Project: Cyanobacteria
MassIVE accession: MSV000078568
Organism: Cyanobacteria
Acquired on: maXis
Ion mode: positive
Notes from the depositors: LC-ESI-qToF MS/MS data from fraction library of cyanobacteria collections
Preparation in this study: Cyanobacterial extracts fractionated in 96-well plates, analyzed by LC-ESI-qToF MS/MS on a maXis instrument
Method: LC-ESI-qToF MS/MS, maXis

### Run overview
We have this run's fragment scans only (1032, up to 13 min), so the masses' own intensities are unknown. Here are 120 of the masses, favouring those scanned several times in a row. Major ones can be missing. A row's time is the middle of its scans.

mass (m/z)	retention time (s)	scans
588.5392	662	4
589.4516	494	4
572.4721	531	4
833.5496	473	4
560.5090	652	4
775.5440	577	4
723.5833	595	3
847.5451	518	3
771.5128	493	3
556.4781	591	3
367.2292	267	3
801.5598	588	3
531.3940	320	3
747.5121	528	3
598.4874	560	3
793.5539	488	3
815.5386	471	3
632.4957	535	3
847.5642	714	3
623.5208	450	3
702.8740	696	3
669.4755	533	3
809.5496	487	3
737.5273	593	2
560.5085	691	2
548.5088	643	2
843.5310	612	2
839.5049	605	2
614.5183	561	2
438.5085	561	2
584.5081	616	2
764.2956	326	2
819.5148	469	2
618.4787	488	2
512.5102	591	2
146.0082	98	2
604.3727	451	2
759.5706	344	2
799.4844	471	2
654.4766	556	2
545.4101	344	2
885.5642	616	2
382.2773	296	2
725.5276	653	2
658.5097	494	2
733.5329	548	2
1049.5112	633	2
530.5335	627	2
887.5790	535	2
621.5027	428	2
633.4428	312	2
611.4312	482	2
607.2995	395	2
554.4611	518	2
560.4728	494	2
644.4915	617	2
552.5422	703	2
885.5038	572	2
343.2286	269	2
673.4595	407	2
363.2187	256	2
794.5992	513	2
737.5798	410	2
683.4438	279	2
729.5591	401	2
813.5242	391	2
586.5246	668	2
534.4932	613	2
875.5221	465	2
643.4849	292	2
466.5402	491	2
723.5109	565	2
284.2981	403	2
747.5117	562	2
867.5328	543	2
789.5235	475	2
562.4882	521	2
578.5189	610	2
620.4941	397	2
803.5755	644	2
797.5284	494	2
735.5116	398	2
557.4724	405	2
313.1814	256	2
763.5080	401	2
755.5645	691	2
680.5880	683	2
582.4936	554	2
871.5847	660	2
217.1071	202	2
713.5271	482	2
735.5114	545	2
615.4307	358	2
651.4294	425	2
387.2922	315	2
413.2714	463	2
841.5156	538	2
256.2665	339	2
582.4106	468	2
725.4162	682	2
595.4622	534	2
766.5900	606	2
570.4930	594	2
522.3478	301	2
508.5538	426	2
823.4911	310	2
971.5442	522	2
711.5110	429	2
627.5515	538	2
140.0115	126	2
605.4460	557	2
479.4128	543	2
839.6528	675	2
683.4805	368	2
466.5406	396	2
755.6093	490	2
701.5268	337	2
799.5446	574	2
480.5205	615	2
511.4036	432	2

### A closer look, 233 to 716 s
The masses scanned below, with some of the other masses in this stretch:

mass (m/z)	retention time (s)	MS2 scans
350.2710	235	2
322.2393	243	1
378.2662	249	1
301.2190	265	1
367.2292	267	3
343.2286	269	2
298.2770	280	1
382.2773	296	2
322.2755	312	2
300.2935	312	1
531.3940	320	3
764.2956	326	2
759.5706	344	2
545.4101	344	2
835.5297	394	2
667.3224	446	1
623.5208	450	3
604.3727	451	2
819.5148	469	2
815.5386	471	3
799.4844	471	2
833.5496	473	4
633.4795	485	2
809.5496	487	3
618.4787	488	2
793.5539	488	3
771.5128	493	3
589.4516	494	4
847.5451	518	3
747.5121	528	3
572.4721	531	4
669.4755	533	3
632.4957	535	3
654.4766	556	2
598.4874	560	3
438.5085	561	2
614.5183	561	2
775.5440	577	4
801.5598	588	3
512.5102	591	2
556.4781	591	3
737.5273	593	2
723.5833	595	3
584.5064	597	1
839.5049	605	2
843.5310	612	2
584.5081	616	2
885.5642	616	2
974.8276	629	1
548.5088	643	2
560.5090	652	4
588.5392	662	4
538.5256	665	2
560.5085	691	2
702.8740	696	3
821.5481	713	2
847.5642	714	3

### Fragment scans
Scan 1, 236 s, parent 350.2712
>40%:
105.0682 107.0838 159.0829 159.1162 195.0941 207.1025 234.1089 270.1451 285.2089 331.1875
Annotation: Best ion formula, uncertain: C21H36NO3+.

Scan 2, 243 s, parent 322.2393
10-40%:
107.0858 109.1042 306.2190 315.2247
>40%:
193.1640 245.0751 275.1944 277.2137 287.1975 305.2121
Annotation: Best ion formula, uncertain: C19H32NO3+.

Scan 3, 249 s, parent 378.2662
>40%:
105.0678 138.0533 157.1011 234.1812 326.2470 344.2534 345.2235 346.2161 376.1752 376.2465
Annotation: Best ion formula, uncertain: C22H36NO4+.

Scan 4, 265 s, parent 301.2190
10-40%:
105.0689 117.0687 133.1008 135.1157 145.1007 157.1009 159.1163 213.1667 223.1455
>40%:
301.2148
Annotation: Best ion formula, uncertain: C20H29O2+.

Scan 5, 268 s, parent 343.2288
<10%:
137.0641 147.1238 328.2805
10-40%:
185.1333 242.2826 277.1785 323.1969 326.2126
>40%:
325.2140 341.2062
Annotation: Best ion formula, uncertain: C20H32NaO3+. Another ion of the same compound would help confirm this.

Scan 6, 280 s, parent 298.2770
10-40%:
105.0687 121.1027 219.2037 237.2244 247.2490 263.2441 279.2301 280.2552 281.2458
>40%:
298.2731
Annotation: Best ion formula, uncertain: C18H36NO2+.

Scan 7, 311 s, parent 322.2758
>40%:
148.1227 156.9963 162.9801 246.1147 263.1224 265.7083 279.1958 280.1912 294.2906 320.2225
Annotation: Best ion formula, uncertain: C18H37NNaO2+. Another ion of the same compound would help confirm this.

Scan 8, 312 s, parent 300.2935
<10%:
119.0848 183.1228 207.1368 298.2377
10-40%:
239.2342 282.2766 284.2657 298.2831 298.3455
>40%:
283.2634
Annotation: Best ion formula, uncertain: C18H38NO2+. Estimated probability 0.84.
Candidates for C18H37NO2 [M+H]+, with the chance of each:
  Palmitoylethanolamide, CCCCCCCCCCCCCCCC(=O)NCCO (0.07)
  N-(3-hydroxypropyl)pentadecanamide, CCCCCCCCCCCCCCC(=O)NCCCO (0.04)
  4-hydroxy-N-tetradecylbutanamide, CCCCCCCCCCCCCCNC(=O)CCCO (0.04)
  not listed (0.85)
Peaks:
  283.2634 C18H35O2+ (loss of NH3)
  282.2766 C18H36NO+ (loss of H2O)
  239.2342 C16H31O+ (loss of C2H7NO)
  119.0848 C9H11+

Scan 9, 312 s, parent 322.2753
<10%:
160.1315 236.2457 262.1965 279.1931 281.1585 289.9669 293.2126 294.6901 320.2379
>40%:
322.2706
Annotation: Best ion formula, uncertain: C18H37NNaO2+. Another ion of the same compound would help confirm this.

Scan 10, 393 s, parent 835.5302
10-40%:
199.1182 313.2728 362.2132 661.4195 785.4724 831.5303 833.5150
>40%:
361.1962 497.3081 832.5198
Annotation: Best ion formula, uncertain: C48H76NaO10+. This scan alone may not settle the call. Estimated probability 0.79.
Peaks:
  313.2728 C19H37O3+

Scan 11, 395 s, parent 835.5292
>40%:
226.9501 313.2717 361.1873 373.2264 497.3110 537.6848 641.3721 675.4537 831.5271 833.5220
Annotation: Best ion formula, uncertain: C48H76NaO10+. This scan alone may not settle the call. Estimated probability 0.78.
Peaks:
  313.2717 C19H37O3+

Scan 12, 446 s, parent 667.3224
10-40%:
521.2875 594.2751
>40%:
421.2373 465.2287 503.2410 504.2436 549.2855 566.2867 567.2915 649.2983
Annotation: C38H43N4O7+; most likely C38H42N4O7 as [M+H]+. No structure assigned. Estimated probability 0.90. Likely class: Tetrapyrroles and derivatives.
Candidates for C38H42N4O7 [M+H]+, with the chance of each:
  C=Cc1c(C)c2cc3nc(c4c5nc(cc6[nH]c(cc1[nH]2)c(C)c6CC)C(C)=C5C(=O)OC4(O)C(=O)OCC)C(CCC(=O)OCC)C3C (0.44)
  COC(=O)CCC1=C(C)C2=NC1=CC1=NC(=Cc3[nH]c(c(=C(C)O)c3C)=CC3=NC(=C2)C(CCC(=O)OC)=C3C)C(C)=C1CCC(=O)OC (0.06)
  CCOC(=O)CC(O)=c1c(C)c2[nH]c1=CC1=NC(=CC3=NC(=CC4=NC(=C2)C(C)=C4CCC(=O)OC)C(CCC(=O)OC)=C3C)C(C)=C1C (0.04)
  not listed (0.46)
Peaks:
  649.2983 C38H41N4O6+ (loss of H2O)

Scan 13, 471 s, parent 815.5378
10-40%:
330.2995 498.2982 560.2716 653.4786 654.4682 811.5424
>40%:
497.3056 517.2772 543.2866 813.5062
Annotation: Best ion formula, uncertain: C44H80O11P+.
Peaks:
  543.2866 C24H48O11P+
  517.2772 C22H46O11P+

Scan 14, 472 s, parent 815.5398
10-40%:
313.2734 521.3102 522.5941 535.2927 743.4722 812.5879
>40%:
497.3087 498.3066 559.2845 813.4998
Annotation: Best ion formula, uncertain: C44H80O11P+.
Peaks:
  497.3087 C27H45O8+
  313.2734 C19H37O3+

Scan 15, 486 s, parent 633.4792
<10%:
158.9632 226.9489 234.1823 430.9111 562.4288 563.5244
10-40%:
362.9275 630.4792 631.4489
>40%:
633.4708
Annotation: Best ion formula, uncertain: C40H64NaO4+. The selected precursor is its M+2 isotope peak.

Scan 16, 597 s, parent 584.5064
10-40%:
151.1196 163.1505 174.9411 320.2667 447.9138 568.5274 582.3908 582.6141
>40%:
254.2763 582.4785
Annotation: Best ion formula, uncertain: C36H67NNaO3+. Another ion of the same compound would help confirm this. Much of the strong signal is not assigned to this ion.

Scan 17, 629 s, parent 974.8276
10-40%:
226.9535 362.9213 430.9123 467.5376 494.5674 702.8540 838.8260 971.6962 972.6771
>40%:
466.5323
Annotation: Best ion formula, uncertain: C63H108NO6+. This scan alone may not settle the call. Much of the strong signal is not assigned to this ion.

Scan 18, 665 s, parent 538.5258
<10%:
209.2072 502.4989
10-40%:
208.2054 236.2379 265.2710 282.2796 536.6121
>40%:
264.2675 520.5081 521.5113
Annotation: Tentatively the lipid Cer 34:1;O2 (C34H67NO3, [M+H]+). Estimated probability 0.58.
Peaks:
  520.5081 C34H66NO2+ (loss of H2O)
  502.4989 C34H64NO+ (loss of 2 H2O)
  282.2796 C18H36NO+
  264.2675 C18H34N+
  236.2379 C16H30N+
  208.2054 C14H26N+

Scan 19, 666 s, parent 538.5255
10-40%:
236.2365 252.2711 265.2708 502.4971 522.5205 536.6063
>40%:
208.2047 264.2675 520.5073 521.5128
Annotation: Tentatively the lipid Cer 34:1;O2 (C34H67NO3, [M+H]+). Estimated probability 0.58.
Peaks:
  520.5073 C34H66NO2+ (loss of H2O)
  502.4971 C34H64NO+ (loss of 2 H2O)
  264.2675 C18H34N+
  252.2711 C17H34N+
  236.2365 C16H30N+
  208.2047 C14H26N+

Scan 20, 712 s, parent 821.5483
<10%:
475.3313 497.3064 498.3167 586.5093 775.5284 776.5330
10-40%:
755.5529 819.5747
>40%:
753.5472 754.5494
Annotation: Best ion formula, uncertain: C45H83KO8P+. Another ion of the same compound would help confirm this.

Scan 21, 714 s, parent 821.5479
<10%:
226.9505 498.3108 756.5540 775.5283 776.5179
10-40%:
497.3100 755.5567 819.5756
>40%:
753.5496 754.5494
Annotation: Best ion formula, uncertain: C45H83KO8P+. Another ion of the same compound would help confirm this. Estimated probability 0.50.
Peaks:
  226.9505 C6H5KO5P+

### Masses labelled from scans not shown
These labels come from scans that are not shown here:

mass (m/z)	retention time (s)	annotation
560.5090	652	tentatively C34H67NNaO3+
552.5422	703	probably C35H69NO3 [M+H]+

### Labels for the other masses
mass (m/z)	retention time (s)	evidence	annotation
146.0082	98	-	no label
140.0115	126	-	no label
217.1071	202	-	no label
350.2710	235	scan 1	tentatively C21H36NO3+
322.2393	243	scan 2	tentatively C19H32NO3+
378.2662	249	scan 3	tentatively C22H36NO4+
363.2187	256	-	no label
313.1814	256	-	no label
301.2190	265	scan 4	tentatively C20H29O2+
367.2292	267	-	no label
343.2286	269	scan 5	tentatively C20H32NaO3+
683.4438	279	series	probably a PEG-type polymer or detergent, in a series with steps of C2H4O
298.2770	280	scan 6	tentatively C18H36NO2+
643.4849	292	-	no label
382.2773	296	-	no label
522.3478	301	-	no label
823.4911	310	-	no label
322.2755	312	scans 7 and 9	tentatively C18H37NNaO2+
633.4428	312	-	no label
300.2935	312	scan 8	tentatively C18H38NO2+
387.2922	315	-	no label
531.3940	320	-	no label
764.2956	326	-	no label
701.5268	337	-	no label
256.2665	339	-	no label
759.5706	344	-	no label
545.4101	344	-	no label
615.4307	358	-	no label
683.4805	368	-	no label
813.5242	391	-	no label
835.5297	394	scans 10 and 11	tentatively C48H76NaO10+
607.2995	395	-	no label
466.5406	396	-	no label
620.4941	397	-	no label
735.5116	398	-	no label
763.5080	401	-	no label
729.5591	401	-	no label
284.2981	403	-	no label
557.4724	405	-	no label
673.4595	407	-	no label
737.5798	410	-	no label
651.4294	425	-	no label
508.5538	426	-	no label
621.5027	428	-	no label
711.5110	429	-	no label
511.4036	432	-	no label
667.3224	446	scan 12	probably C38H42N4O7 [M+H]+
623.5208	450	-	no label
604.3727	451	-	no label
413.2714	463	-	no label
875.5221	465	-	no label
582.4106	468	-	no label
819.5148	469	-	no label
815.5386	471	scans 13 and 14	tentatively C44H80O11P+
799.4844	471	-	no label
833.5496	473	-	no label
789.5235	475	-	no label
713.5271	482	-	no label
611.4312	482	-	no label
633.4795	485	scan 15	perhaps an isotope peak of C40H64NaO4+
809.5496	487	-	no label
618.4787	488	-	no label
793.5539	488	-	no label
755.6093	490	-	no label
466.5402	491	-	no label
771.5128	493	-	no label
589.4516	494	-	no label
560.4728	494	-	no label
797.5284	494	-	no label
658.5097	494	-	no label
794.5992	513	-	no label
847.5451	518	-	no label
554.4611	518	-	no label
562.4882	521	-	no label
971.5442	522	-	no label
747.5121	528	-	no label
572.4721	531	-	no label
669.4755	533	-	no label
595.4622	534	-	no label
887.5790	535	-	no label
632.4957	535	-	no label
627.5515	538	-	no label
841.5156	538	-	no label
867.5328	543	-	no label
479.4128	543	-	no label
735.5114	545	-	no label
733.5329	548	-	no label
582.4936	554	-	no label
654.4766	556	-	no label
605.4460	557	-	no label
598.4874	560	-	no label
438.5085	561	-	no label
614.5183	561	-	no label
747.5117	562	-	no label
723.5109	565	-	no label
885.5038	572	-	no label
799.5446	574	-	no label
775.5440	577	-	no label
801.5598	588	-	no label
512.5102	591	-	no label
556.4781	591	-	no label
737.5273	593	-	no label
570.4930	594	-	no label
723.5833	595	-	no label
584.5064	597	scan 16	tentatively C36H67NNaO3+ (the spectrum may be mixed)
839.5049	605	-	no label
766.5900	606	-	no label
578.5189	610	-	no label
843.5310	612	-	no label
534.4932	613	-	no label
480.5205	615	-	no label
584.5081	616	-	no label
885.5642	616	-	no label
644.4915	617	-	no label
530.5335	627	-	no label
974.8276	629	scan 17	tentatively C63H108NO6+ (the spectrum may be mixed)
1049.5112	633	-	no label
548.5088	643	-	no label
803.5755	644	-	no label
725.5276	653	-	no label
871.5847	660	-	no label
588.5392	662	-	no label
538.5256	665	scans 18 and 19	tentatively Cer 34:1;O2, C34H67NO3 [M+H]+
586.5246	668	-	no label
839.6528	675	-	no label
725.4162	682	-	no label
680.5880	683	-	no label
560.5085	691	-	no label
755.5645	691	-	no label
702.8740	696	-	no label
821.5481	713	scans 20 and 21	tentatively C45H83KO8P+
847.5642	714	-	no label